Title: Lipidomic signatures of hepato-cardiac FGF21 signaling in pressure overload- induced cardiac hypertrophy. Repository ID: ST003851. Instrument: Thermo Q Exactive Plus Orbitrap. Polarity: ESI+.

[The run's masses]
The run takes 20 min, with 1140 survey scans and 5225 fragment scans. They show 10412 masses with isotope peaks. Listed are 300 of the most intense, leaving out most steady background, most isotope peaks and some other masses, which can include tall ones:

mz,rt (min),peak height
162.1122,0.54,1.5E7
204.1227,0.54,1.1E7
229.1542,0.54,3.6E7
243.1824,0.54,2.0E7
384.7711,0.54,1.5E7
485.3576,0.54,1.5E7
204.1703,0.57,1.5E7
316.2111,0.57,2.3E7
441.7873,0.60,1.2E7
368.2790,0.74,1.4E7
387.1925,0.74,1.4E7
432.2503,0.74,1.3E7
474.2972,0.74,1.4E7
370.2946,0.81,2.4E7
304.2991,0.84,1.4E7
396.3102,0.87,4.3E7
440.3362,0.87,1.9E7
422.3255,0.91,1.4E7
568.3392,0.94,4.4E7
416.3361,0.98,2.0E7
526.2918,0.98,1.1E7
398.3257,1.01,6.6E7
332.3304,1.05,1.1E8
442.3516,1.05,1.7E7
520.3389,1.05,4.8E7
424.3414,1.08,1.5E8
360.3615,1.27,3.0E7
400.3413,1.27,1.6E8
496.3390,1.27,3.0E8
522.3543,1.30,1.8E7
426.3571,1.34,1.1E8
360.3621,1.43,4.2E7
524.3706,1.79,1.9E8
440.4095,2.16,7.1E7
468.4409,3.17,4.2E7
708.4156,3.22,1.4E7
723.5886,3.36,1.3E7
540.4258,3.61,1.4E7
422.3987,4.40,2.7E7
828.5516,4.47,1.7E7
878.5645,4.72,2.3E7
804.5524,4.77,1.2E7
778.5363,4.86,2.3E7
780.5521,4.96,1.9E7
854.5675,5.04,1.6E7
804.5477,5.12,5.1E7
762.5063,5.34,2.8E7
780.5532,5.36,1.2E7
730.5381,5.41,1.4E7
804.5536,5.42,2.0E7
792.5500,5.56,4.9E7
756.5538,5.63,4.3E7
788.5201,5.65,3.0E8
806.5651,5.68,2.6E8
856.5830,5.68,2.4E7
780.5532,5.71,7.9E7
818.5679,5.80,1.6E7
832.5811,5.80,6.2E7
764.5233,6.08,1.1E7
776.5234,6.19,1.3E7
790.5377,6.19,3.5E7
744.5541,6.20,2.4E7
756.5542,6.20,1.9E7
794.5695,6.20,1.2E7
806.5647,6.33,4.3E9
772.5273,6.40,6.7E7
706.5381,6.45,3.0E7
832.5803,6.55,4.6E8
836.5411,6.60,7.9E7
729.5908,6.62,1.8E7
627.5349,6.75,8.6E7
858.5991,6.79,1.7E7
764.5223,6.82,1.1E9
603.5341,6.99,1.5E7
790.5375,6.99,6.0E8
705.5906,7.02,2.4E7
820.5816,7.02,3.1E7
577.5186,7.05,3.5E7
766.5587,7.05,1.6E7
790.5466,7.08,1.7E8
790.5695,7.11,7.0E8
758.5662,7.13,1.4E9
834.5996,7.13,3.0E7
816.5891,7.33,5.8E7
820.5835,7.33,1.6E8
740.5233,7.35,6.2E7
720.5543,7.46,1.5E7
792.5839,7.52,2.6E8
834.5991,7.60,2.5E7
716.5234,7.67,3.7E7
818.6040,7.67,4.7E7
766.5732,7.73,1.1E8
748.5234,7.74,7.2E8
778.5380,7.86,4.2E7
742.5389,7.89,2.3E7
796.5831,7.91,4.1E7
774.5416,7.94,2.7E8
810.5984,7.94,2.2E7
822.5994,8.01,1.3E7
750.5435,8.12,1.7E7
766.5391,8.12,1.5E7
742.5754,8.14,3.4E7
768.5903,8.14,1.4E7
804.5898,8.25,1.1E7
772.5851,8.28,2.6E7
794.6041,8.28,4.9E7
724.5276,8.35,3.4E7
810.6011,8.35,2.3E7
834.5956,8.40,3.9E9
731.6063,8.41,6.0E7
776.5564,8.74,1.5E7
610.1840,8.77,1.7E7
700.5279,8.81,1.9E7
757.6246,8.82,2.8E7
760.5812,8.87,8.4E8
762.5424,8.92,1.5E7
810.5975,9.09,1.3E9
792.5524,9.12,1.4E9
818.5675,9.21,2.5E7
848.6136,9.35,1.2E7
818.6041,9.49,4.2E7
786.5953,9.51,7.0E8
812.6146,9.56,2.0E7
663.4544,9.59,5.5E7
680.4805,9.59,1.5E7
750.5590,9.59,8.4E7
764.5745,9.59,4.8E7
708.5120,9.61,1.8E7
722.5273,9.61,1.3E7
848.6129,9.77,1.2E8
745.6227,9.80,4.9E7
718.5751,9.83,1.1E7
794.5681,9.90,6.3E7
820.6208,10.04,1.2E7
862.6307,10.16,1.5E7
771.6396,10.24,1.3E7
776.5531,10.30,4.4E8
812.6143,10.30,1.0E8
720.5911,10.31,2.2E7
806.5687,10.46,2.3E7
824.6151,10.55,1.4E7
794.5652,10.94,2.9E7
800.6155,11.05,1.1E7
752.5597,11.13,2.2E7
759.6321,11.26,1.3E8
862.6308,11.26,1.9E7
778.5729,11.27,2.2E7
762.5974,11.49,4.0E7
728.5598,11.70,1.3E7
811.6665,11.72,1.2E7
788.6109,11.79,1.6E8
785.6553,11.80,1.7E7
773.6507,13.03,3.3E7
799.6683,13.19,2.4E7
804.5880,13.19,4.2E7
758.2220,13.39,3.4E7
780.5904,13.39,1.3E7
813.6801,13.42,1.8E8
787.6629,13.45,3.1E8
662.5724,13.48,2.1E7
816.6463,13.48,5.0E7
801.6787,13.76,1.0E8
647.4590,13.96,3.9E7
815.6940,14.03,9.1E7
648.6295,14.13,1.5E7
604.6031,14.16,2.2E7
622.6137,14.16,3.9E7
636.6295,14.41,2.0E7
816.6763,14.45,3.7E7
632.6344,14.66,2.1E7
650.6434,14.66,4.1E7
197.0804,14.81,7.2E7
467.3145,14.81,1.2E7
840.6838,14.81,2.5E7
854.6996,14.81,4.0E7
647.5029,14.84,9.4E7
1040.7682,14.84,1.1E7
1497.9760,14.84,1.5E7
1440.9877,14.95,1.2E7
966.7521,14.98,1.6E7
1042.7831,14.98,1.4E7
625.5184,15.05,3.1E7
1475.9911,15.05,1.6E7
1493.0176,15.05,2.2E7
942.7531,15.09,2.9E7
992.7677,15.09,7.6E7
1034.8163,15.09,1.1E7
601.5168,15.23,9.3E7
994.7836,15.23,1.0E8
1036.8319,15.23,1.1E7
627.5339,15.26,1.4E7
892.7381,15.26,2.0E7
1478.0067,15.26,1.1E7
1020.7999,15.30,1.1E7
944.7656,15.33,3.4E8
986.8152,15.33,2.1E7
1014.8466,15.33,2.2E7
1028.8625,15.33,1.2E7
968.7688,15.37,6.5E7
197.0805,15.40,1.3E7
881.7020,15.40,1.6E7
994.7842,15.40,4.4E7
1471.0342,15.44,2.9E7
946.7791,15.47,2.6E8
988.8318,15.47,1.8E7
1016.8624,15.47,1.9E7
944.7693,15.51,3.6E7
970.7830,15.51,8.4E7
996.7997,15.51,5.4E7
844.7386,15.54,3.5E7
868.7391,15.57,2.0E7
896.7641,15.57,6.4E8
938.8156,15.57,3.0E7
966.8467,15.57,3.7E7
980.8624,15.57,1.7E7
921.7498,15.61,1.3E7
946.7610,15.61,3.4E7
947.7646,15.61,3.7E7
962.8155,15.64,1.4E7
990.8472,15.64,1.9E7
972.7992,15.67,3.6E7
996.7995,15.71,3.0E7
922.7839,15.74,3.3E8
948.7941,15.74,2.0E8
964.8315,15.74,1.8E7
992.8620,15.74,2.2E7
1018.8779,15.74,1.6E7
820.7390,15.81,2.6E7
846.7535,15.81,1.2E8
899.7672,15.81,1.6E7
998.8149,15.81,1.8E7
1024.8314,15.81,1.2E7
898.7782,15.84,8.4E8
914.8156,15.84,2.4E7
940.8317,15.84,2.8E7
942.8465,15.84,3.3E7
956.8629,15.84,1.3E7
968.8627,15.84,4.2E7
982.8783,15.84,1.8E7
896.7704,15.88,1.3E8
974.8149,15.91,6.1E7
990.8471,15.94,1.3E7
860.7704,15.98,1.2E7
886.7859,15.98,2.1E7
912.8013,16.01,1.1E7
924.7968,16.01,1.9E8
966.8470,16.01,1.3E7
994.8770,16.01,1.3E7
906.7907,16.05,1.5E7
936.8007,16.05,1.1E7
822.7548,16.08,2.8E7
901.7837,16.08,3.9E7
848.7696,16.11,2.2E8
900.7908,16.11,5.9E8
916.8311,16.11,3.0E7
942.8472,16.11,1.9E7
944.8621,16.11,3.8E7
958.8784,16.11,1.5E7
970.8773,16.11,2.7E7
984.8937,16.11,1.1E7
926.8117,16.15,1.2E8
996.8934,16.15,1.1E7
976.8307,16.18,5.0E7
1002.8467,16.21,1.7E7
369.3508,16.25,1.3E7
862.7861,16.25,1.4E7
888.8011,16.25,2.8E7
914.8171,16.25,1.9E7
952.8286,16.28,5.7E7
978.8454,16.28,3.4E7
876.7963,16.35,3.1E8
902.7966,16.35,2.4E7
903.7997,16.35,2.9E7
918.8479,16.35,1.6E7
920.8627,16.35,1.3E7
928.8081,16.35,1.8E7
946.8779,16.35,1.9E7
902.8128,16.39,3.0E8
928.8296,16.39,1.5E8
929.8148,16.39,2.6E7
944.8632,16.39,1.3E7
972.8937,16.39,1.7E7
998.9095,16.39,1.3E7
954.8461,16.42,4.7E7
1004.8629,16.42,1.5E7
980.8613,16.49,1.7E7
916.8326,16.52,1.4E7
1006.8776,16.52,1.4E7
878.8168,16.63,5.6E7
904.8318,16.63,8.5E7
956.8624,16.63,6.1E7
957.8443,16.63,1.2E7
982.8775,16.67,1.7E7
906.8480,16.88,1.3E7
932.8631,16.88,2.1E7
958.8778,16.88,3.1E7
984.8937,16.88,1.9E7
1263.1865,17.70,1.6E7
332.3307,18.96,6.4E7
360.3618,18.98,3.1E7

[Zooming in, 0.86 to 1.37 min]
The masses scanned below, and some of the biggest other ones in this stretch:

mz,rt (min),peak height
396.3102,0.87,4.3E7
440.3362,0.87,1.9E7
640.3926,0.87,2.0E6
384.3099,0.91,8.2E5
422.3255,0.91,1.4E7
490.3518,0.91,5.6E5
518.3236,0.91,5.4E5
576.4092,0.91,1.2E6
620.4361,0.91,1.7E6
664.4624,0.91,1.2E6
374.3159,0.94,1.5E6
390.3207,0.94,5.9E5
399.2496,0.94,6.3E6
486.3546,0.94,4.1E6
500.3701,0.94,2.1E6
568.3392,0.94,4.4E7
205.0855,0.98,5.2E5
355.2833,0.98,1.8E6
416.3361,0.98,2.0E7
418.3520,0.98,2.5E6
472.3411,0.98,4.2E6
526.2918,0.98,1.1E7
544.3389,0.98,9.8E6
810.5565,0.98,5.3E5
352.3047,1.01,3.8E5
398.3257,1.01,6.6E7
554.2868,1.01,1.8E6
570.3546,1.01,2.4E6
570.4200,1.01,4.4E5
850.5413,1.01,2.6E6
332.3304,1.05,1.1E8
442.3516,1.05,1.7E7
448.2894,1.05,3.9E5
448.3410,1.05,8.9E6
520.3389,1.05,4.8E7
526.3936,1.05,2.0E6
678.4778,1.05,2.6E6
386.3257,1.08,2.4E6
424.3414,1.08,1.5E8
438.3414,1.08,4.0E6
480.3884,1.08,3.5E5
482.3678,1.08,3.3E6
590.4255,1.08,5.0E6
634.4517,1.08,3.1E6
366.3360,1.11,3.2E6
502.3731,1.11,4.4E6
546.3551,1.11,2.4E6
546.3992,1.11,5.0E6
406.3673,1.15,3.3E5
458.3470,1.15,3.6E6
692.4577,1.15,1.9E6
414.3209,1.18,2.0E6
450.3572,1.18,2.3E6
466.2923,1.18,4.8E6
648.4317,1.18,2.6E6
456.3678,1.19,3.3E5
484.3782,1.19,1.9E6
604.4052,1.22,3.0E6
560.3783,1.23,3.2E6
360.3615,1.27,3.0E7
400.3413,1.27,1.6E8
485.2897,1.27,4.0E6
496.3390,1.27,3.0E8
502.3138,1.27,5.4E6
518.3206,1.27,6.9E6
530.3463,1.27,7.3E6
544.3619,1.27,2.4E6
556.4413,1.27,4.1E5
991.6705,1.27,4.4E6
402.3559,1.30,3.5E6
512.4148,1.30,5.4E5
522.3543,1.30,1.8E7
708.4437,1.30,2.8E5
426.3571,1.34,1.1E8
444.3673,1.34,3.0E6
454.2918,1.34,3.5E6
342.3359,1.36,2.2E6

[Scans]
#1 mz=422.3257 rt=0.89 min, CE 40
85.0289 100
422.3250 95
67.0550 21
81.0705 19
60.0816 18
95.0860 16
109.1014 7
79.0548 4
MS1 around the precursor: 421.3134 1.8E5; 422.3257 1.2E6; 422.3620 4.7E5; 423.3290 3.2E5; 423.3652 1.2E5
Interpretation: Fragments are those of a acylcarnitine. Mass fits CAR 18:3, C25H43NO4, as [M+H]+. The chain is known only by its carbons and double bonds.
Peak formulas, by exact mass:
- m/z 60.0816 C3H10N+
- m/z 67.0550 C5H7+
- m/z 79.0548 C6H7+
- m/z 81.0705 C6H9+
- m/z 85.0289 C4H5O2+
- m/z 95.0860 C7H11+
- m/z 109.1014 C8H13+
- m/z 422.3250 C25H44NO4+ (precursor)

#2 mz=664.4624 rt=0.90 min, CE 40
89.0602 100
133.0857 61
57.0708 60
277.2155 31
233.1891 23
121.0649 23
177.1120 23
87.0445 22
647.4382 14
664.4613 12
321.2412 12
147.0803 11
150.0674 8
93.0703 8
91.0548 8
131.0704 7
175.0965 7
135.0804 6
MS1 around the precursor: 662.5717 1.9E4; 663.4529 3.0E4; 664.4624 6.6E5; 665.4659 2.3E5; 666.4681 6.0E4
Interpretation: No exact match. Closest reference: Nonoxynol-9, CCCCCCCCCc1ccc(OCCOCCOCCOCCOCCOCCOCCOCCOCCO)cc1 ([M+NH4]+ 634.4525), shifted by +30.0106 (+CH2O). That gives C34H62O11 ([M+NH4]+). The formula is firmer than the structure.
Peak formulas, by exact mass:
- m/z 57.0708 C4H9+
- m/z 87.0445 C4H7O2+
- m/z 89.0602 C4H9O2+
- m/z 91.0548 C7H7+
- m/z 93.0703 C7H9+
- m/z 121.0649 C8H9O+
- m/z 131.0704 C6H11O3+
- m/z 133.0857 C6H13O3+
- m/z 135.0804 C9H11O+
- m/z 147.0803 C10H11O+
- m/z 175.0965 C8H15O4+
- m/z 177.1120 C8H17O4+
- m/z 277.2155 C18H29O2+
- m/z 647.4382 C34H63O11+ (NH3 lost)
- m/z 664.4613 C34H66NO11+ (precursor)

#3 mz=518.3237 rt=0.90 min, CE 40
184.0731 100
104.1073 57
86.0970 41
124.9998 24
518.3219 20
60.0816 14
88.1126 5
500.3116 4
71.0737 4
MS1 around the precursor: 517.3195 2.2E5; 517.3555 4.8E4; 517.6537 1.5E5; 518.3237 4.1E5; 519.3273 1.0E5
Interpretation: lysophosphatidylcholine; LPC 18:3; C26H48NO7P; [M+H]+. The chain is known only by its carbons and double bonds.
Peak formulas, by exact mass:
- m/z 60.0816 C3H10N+
- m/z 86.0970 C5H12N+
- m/z 88.1126 C5H14N+
- m/z 104.1073 C5H14NO+
- m/z 124.9998 C2H6O4P+
- m/z 184.0731 C5H15NO4P+
- m/z 518.3219 C26H49NO7P+ (precursor)

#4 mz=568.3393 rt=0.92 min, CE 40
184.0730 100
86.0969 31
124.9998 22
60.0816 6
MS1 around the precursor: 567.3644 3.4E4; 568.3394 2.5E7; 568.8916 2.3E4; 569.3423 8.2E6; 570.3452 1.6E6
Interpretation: lysophosphatidylcholine; LPC 22:6; C30H50NO7P; [M+H]+. Double-bond position and branching are not determined.
Peak formulas, by exact mass:
- m/z 60.0816 C3H10N+
- m/z 86.0969 C5H12N+
- m/z 124.9998 C2H6O4P+
- m/z 184.0730 C5H15NO4P+

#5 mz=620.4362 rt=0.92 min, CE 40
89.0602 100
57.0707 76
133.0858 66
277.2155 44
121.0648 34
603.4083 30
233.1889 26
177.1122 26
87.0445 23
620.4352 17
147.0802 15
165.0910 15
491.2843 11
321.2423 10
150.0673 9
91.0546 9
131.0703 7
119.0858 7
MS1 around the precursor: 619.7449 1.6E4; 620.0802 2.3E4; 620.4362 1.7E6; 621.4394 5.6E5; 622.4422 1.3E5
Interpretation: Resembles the [M+NH4]+ spectrum of Nonoxynol-9 (CCCCCCCCCc1ccc(OCCOCCOCCOCCOCCOCCOCCOCCOCCO)cc1, m/z 634.4525); the precursor differs by -CH2. So [M+NH4]+ of C32H58O10. Probably one CH2 fewer (demethylated form or lower homolog); the site is not known. The scaffold is a hypothesis.
Peak formulas, by exact mass:
- m/z 57.0707 C4H9+
- m/z 87.0445 C4H7O2+
- m/z 89.0602 C4H9O2+
- m/z 91.0546 C7H7+
- m/z 119.0858 C9H11+
- m/z 121.0648 C8H9O+
- m/z 131.0703 C6H11O3+
- m/z 133.0858 C6H13O3+
- m/z 147.0802 C10H11O+
- m/z 165.0910 C10H13O2+
- m/z 177.1122 C8H17O4+
- m/z 277.2155 C18H29O2+
- m/z 321.2423 C20H33O3+
- m/z 491.2843 C24H43O10+
- m/z 620.4352 C32H62NO10+ (precursor)

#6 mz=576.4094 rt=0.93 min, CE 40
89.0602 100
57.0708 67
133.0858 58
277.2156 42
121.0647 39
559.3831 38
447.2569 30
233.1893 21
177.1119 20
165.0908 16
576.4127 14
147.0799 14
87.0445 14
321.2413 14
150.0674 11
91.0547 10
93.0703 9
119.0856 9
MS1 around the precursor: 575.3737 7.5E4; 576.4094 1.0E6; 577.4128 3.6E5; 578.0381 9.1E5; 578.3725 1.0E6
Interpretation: Ion formula C30H58NO9+; adduct and structure open. (p = 1.00).
Peak formulas, by exact mass:
- m/z 57.0708 C4H9+
- m/z 87.0445 C4H7O2+
- m/z 89.0602 C4H9O2+
- m/z 91.0547 C7H7+
- m/z 93.0703 C7H9+
- m/z 119.0856 C9H11+
- m/z 121.0647 C8H9O+
- m/z 133.0858 C6H13O3+
- m/z 147.0799 C10H11O+
- m/z 150.0674 C9H10O2+•
- m/z 165.0908 C10H13O2+
- m/z 177.1119 C8H17O4+
- m/z 277.2156 C18H29O2+
- m/z 559.3831 C30H55O9+ (NH3 lost)
- m/z 576.4127 C30H58NO9+ (precursor)

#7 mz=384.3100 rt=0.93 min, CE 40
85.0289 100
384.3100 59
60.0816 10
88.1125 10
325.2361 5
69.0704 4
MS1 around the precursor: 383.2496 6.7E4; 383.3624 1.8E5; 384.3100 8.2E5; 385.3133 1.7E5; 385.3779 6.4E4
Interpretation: Lipid: CAR 15:1 (C22H41NO4, [M+H]+). The chain is known only by its carbons and double bonds.
Peak formulas, by exact mass:
- m/z 60.0816 C3H10N+
- m/z 69.0704 C5H9+
- m/z 85.0289 C4H5O2+
- m/z 88.1125 C5H14N+
- m/z 384.3100 C22H42NO4+ (precursor)

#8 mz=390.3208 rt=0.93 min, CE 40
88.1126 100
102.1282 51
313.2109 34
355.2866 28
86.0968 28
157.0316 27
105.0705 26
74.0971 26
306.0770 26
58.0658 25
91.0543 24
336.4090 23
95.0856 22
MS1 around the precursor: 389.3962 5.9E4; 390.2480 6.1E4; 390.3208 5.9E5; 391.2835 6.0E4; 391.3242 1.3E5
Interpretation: Best ion formula, uncertain: C21H44NO5+. (p = 0.62).
Peak formulas, by exact mass:
- m/z 58.0658 C3H8N+
- m/z 74.0971 C4H12N+
- m/z 86.0968 C5H12N+
- m/z 88.1126 C5H14N+
- m/z 91.0543 C7H7+
- m/z 95.0856 C7H11+
- m/z 102.1282 C6H16N+
- m/z 105.0705 C8H9+
- m/z 355.2866 C21H39O4+ (H2O + NH3 lost)

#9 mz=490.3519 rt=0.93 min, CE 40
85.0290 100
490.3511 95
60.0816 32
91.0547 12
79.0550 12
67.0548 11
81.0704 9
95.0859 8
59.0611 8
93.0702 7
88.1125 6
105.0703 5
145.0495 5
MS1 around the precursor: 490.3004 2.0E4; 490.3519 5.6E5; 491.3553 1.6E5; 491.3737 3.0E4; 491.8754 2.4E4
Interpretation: Ion formula C29H48NO5+; adduct and structure open. (p = 1.00).
Peak formulas, by exact mass:
- m/z 60.0816 C3H10N+
- m/z 67.0548 C5H7+
- m/z 79.0550 C6H7+
- m/z 81.0704 C6H9+
- m/z 85.0290 C4H5O2+
- m/z 88.1125 C5H14N+
- m/z 91.0547 C7H7+
- m/z 93.0702 C7H9+
- m/z 95.0859 C7H11+
- m/z 105.0703 C8H9+
- m/z 145.0495 C6H9O4+
- m/z 490.3511 C29H48NO5+ (precursor)

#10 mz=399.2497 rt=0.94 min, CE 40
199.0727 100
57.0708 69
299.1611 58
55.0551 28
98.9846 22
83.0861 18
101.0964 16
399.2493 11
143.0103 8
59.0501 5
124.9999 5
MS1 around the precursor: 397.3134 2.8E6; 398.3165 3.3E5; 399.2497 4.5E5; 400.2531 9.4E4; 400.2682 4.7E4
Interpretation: Level 2: Tri(butoxyethyl)phosphate | C18H39O7P | [M+H]+ | CCCCOCCOP(=O)(OCCOCCCC)OCCOCCCC.
Peak formulas, by exact mass:
- m/z 55.0551 C4H7+
- m/z 57.0708 C4H9+
- m/z 59.0501 C3H7O+
- m/z 83.0861 C6H11+
- m/z 98.9846 H4O4P+
- m/z 101.0964 C6H13O+
- m/z 124.9999 C2H6O4P+
- m/z 143.0103 C2H8O5P+
- m/z 199.0727 C6H16O5P+
- m/z 299.1611 C12H28O6P+
- m/z 399.2493 C18H40O7P+ (precursor)

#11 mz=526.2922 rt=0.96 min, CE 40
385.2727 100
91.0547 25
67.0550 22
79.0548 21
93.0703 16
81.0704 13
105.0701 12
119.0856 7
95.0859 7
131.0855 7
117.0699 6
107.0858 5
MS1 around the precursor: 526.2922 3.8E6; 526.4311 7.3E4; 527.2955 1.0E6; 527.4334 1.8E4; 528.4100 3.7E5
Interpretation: Level 3: LPE 22:6 | C27H44NO7P | [M+H]+.
Peak formulas, by exact mass:
- m/z 67.0550 C5H7+
- m/z 79.0548 C6H7+
- m/z 81.0704 C6H9+
- m/z 91.0547 C7H7+
- m/z 93.0703 C7H9+
- m/z 95.0859 C7H11+
- m/z 105.0701 C8H9+
- m/z 107.0858 C8H11+
- m/z 117.0699 C9H9+
- m/z 119.0856 C9H11+
- m/z 131.0855 C10H11+

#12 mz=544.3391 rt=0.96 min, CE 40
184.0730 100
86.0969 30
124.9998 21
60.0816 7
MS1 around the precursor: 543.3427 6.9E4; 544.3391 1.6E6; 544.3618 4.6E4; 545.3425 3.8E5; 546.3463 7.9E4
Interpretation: [M+H]+ of LPC 20:4, C28H50NO7P (rule-based lipid annotation).
Peak formulas, by exact mass:
- m/z 60.0816 C3H10N+
- m/z 86.0969 C5H12N+
- m/z 124.9998 C2H6O4P+
- m/z 184.0730 C5H15NO4P+

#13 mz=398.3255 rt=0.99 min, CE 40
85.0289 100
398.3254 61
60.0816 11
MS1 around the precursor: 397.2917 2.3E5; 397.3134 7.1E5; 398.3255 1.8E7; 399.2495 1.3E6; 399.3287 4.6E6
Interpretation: Ion formula C23H44NO4+; adduct and structure open. (p = 1.00).
Peak formulas, by exact mass:
- m/z 60.0816 C3H10N+
- m/z 85.0289 C4H5O2+
- m/z 398.3254 C23H44NO4+ (precursor)

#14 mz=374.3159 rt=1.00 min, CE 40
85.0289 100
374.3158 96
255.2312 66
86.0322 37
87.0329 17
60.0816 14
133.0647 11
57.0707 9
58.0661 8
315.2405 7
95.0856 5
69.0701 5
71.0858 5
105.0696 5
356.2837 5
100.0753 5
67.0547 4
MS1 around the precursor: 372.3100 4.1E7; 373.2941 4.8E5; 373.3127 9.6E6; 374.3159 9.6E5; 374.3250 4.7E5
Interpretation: By mass alone: 105.0696 C8H9+, 95.0856 C7H11+, 85.0289 C4H5O2+, 71.0858 C5H11+, 69.0701 C5H9+, 60.0816 C3H10N+, 58.0661 C3H8N+, 57.0707 C4H9+.

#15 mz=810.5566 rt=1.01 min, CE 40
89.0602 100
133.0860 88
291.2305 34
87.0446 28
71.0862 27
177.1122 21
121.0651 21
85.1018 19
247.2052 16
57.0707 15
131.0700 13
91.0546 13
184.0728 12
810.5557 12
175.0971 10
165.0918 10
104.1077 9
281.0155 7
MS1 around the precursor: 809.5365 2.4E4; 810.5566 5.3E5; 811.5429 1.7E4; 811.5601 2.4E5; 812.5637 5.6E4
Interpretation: Ion C41H80NO14+, likely [M+NH4]+ of C41H76O14; structure open. (p = 0.92).
Chance of each structure for C41H76O14 [M+NH4]+:
- CCCCCCCCCc1ccc(OCCOCCOCCOCCOCCOCCOCCOCCOCCOCCOCCOCCOCCO)cc1, p=0.46
- CCCCCCC(C)(C)c1ccc(OCCOCCOCCOCCOCCOCCOCCOCCOCCOCCOCCOCCOCCO)cc1, p=0.07
- CCC(C)CCC(CC)c1ccc(OCCOCCOCCOCCOCCOCCOCCOCCOCCOCCOCCOCCOCCO)cc1, p=0.05
- CCCCCC(C)(CC)c1ccc(OCCOCCOCCOCCOCCOCCOCCOCCOCCOCCOCCOCCOCCO)cc1, p=0.04
- none of these, p=0.38
Peak formulas, by exact mass:
- m/z 57.0707 C4H9+
- m/z 71.0862 C5H11+
- m/z 85.1018 C6H13+
- m/z 87.0446 C4H7O2+
- m/z 89.0602 C4H9O2+
- m/z 91.0546 C7H7+
- m/z 121.0651 C8H9O+
- m/z 131.0700 C6H11O3+
- m/z 133.0860 C6H13O3+
- m/z 165.0918 C10H13O2+
- m/z 175.0971 C8H15O4+
- m/z 177.1122 C8H17O4+
- m/z 247.2052 C17H27O+
- m/z 281.0155 C8H9O11+
- m/z 810.5557 C41H80NO14+ (precursor)

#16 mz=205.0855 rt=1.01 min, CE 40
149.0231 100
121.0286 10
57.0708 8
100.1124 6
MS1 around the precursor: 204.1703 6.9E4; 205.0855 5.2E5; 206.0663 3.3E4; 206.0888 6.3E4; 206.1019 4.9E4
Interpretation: Ion formula C12H13O3+; adduct and structure open. (p = 1.00). Class: Benzene and substituted derivatives.
Peak formulas, by exact mass:
- m/z 57.0708 C4H9+
- m/z 121.0286 C7H5O2+ (C5H8O lost)
- m/z 149.0231 C8H5O3+ (C4H8 lost)

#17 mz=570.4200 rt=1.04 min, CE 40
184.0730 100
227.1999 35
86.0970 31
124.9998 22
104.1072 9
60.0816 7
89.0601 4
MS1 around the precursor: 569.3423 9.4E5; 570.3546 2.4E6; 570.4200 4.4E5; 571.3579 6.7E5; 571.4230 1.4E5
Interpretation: By mass alone: 104.1072 C5H14NO+, 86.0970 C5H12N+, 60.0816 C3H10N+. The spectrum may be mixed.

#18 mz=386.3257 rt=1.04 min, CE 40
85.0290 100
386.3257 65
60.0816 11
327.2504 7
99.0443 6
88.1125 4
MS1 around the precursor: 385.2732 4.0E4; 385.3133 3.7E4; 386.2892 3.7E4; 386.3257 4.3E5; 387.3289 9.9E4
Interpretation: Ion formula C22H44NO4+; adduct and structure open. (p = 1.00).
Peak formulas, by exact mass:
- m/z 60.0816 C3H10N+
- m/z 85.0290 C4H5O2+
- m/z 88.1125 C5H14N+
- m/z 99.0443 C5H7O2+
- m/z 386.3257 C22H44NO4+ (precursor)

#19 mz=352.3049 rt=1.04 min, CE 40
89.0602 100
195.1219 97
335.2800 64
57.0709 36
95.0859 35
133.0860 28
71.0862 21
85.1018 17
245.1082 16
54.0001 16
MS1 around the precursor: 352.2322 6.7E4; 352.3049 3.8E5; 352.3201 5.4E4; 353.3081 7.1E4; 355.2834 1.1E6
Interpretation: Ion C18H42NO5+, likely [M+NH4]+ of C18H38O5; structure open. (p = 0.96).
Chance of each structure for C18H38O5 [M+NH4]+:
- 2-[2-[2-(2-decoxyethoxy)ethoxy]ethoxy]ethanol, CCCCCCCCCCOCCOCCOCCOCCO, p=0.44
- 2-[2-[2-[2-(8-methylnonoxy)ethoxy]ethoxy]ethoxy]ethanol, CC(C)CCCCCCCOCCOCCOCCOCCO, p=0.04
- none of these, p=0.52
Peak formulas, by exact mass:
- m/z 57.0709 C4H9+
- m/z 71.0862 C5H11+
- m/z 85.1018 C6H13+
- m/z 95.0859 C7H11+
- m/z 335.2800 C18H39O5+ (NH3 lost)

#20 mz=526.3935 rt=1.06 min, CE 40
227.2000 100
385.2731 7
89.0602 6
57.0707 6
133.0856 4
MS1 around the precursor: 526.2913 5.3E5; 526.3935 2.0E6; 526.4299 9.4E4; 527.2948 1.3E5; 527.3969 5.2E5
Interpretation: Likely CCCCCCCCCCCC(=O)OCCOCCOCCOCCOCCOCCOCCO or a close isomer (C26H52O9, [M+NH4]+). (p = 0.74).
Peak formulas, by exact mass:
- m/z 57.0707 C4H9+
- m/z 89.0602 C4H9O2+
- m/z 133.0856 C6H13O3+
- m/z 227.2000 C14H27O2+

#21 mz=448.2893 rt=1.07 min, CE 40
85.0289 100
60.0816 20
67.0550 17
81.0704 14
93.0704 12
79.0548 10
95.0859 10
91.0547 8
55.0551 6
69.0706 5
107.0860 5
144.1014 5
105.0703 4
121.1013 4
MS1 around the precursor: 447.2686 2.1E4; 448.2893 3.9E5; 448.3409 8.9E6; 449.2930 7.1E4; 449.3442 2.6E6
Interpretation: Best ion formula, uncertain: C22H42NO8+. (p = 0.54) The spectrum may be mixed.
Peak formulas, by exact mass:
- m/z 55.0551 C4H7+
- m/z 60.0816 C3H10N+
- m/z 67.0550 C5H7+
- m/z 69.0706 C5H9+
- m/z 79.0548 C6H7+
- m/z 81.0704 C6H9+
- m/z 85.0289 C4H5O2+
- m/z 91.0547 C7H7+
- m/z 93.0704 C7H9+
- m/z 95.0859 C7H11+
- m/z 105.0703 C8H9+
- m/z 107.0860 C8H11+
- m/z 121.1013 C9H13+
- m/z 144.1014 C7H14NO2+

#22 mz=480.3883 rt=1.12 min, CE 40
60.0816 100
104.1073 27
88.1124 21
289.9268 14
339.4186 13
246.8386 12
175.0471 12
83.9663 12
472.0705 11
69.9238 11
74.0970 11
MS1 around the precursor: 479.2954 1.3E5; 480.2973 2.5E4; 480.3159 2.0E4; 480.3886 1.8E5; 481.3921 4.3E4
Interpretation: Candidate ion formulas, none certain: C25H54NO7+ 0.68. By mass alone: 104.1073 C5H14NO+, 88.1124 C5H14N+, 74.0970 C4H12N+, 60.0816 C3H10N+.

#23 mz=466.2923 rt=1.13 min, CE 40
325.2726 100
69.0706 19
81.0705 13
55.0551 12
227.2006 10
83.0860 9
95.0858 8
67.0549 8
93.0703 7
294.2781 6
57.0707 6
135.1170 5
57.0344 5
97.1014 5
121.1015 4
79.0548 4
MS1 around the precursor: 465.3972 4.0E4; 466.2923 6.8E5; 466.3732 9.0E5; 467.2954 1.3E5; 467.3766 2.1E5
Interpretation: Ion formula C22H45NO7P+; adduct and structure open. The spectrum may be mixed.

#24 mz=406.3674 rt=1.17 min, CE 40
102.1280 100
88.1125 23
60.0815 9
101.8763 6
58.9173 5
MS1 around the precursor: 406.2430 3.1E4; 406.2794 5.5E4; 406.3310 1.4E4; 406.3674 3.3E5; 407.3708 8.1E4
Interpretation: Best ion formula, uncertain: C26H48NO2+. (p = 0.80).
Peak formulas, by exact mass:
- m/z 60.0815 C3H10N+
- m/z 88.1125 C5H14N+
- m/z 102.1280 C6H16N+

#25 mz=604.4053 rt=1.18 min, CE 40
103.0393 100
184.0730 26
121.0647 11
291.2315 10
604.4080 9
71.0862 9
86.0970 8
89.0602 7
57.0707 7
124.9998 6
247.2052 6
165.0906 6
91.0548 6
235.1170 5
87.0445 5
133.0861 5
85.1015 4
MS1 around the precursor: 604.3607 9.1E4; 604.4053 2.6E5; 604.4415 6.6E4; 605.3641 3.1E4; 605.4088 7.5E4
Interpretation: Ion formula C31H58NO10+; adduct and structure open. (p = 0.97).
Peak formulas, by exact mass:
- m/z 57.0707 C4H9+
- m/z 71.0862 C5H11+
- m/z 85.1015 C6H13+
- m/z 87.0445 C4H7O2+
- m/z 89.0602 C4H9O2+
- m/z 91.0548 C7H7+
- m/z 103.0393 C4H7O3+
- m/z 121.0647 C8H9O+
- m/z 133.0861 C6H13O3+
- m/z 165.0906 C10H13O2+
- m/z 235.1170 C10H19O6+
- m/z 247.2052 C17H27O+
- m/z 291.2315 C19H31O2+
- m/z 604.4080 C31H58NO10+ (precursor)

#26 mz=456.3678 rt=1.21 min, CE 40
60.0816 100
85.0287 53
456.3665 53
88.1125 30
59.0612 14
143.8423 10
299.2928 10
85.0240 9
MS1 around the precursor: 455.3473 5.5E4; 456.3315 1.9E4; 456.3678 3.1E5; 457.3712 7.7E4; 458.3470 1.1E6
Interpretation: CAR 19:1;O, C26H49NO5, [M+H]+; acylcarnitine by its class-specific fragments. Only the carbons, unsaturation and extra oxygens of the chain are known.
Peak formulas, by exact mass:
- m/z 60.0816 C3H10N+
- m/z 85.0287 C4H5O2+
- m/z 88.1125 C5H14N+
- m/z 456.3665 C26H50NO5+ (precursor)

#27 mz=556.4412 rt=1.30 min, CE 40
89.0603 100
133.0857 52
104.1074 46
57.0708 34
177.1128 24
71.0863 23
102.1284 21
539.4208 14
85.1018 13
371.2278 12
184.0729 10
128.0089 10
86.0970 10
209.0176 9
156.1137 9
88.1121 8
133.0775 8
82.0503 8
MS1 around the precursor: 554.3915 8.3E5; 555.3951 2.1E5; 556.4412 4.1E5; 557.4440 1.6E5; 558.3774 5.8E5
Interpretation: Ion formula C28H62NO9+; adduct and structure open. (p = 0.96). Class: Organooxygen compounds.
Peak formulas, by exact mass:
- m/z 57.0708 C4H9+
- m/z 71.0863 C5H11+
- m/z 85.1018 C6H13+
- m/z 89.0603 C4H9O2+
- m/z 133.0857 C6H13O3+
- m/z 177.1128 C8H17O4+
- m/z 371.2278 C16H35O9+

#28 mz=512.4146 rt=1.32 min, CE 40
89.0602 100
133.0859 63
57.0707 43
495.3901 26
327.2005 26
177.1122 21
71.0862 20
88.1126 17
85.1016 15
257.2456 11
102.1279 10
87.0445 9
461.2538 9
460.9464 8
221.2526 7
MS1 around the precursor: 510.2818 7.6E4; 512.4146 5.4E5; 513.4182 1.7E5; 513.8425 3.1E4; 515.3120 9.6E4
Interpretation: Ion formula C26H58NO8+; adduct and structure open. (p = 1.00). Class: Organooxygen compounds.
Peak formulas, by exact mass:
- m/z 57.0707 C4H9+
- m/z 71.0862 C5H11+
- m/z 85.1016 C6H13+
- m/z 87.0445 C4H7O2+
- m/z 89.0602 C4H9O2+
- m/z 133.0859 C6H13O3+
- m/z 177.1122 C8H17O4+
- m/z 327.2005 C14H31O8+
- m/z 495.3901 C26H55O8+ (NH3 lost)

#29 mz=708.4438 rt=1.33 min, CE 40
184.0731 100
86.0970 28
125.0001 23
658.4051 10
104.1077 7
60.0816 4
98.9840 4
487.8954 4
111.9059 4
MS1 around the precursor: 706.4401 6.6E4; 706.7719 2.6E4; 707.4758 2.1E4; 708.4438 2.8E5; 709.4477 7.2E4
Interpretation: Best ion formula, uncertain: C35H67NO11P+.
Peak formulas, by exact mass:
- m/z 60.0816 C3H10N+
- m/z 86.0970 C5H12N+
- m/z 98.9840 H4O4P+
- m/z 104.1077 C5H14NO+
- m/z 125.0001 C2H6O4P+
- m/z 184.0731 C5H15NO4P+

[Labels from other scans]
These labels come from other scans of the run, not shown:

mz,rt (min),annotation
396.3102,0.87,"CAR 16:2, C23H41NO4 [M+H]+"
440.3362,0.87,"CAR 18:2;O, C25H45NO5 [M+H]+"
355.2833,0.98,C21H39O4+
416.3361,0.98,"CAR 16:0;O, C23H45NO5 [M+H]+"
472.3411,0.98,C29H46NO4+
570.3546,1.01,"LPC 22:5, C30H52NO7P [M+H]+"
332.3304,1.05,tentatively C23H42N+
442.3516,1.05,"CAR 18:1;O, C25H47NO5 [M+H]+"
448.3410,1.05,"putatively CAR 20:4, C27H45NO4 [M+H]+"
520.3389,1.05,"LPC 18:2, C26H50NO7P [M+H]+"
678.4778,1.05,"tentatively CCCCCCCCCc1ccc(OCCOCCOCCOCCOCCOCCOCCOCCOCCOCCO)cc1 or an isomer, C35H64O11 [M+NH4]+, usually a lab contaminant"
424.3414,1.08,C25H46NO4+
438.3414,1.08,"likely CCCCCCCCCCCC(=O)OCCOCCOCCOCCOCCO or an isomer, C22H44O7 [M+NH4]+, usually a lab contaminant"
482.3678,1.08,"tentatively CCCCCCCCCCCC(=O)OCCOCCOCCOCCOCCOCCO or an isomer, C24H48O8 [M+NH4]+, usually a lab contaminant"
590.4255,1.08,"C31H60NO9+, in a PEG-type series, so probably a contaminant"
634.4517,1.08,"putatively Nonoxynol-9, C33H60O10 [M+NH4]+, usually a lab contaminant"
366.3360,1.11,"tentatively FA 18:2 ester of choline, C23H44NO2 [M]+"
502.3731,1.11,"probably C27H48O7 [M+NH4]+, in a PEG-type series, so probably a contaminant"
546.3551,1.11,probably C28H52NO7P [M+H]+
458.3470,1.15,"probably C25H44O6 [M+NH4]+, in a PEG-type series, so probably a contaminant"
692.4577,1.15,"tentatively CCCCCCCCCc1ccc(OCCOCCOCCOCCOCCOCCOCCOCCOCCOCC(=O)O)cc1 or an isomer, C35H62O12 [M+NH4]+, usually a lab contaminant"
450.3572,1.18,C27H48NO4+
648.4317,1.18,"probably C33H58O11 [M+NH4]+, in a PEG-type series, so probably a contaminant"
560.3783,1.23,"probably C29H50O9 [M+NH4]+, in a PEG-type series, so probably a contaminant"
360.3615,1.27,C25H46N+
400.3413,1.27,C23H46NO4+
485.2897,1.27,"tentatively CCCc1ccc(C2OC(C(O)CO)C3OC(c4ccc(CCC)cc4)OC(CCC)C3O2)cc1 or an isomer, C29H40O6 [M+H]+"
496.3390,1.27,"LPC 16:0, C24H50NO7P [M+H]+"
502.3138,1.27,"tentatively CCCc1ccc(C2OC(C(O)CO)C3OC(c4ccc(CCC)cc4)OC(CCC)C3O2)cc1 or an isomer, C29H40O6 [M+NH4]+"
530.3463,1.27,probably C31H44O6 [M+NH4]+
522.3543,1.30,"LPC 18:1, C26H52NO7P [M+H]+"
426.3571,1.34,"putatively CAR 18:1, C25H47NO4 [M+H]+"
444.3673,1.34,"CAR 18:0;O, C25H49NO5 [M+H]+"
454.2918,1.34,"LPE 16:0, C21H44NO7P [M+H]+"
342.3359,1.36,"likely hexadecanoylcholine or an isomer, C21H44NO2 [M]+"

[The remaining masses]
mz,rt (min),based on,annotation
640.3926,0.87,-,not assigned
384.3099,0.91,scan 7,"CAR 15:1, C22H41NO4 [M+H]+"
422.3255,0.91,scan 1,"CAR 18:3, C25H43NO4 [M+H]+"
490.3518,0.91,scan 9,C29H48NO5+
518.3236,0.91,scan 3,"LPC 18:3, C26H48NO7P [M+H]+"
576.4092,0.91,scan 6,"C30H58NO9+, in a PEG-type series, so probably a contaminant"
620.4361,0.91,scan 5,"probably C32H58O10 [M+NH4]+, in a PEG-type series, so probably a contaminant"
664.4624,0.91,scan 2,"probably C34H62O11 [M+NH4]+, in a PEG-type series, so probably a contaminant"
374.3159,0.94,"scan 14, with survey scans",probably an isotope peak of 372.3100
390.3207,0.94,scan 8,tentatively C21H44NO5+
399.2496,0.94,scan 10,"putatively Tri(butoxyethyl)phosphate, C18H39O7P [M+H]+, usually a lab contaminant"
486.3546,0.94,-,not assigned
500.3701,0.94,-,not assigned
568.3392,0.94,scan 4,"LPC 22:6, C30H50NO7P [M+H]+"
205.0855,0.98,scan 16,C12H13O3+
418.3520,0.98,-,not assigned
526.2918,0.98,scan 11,"LPE 22:6, C27H44NO7P [M+H]+"
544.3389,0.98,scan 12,"LPC 20:4, C28H50NO7P [M+H]+"
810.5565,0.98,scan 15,probably C41H76O14 [M+NH4]+
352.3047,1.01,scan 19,probably C18H38O5 [M+NH4]+
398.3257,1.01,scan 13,C23H44NO4+
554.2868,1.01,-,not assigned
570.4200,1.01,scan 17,not assigned
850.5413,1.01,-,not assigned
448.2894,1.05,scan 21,tentatively C22H42NO8+ (the spectrum may be mixed)
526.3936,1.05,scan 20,"likely CCCCCCCCCCCC(=O)OCCOCCOCCOCCOCCOCCOCCO or an isomer, C26H52O9 [M+NH4]+, usually a lab contaminant"
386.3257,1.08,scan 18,C22H44NO4+
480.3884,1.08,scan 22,not assigned
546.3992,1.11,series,"probably a PEG-type polymer or detergent, in a series 44.026 Da apart in neutral mass"
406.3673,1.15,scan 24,tentatively C26H48NO2+
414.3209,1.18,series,"probably a PEG-type polymer or detergent, in a series 44.026 Da apart in neutral mass"
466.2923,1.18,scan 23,probably C22H45NO7P+ (the spectrum may be mixed)
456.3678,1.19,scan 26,"CAR 19:1;O, C26H49NO5 [M+H]+"
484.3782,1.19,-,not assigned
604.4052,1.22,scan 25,"C31H58NO10+, in a PEG-type series, so probably a contaminant"
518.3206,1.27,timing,probably [M+Na]+ of the molecule that gives 496.3390 (LPC 16:0)
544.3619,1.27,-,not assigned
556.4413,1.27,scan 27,C28H62NO9+
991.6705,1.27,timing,probably [2M+H]+ of the molecule that gives 496.3390 (LPC 16:0)
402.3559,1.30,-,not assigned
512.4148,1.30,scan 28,C26H58NO8+
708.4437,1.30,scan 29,tentatively C35H67NO11P+

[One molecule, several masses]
- At 1.27 min, 3 masses probably come from one molecule, LPC 16:0 (C24H50NO7P): 496.3390 [M+H]+, 518.3206 [M+Na]+ and 991.6705 [2M+H]+.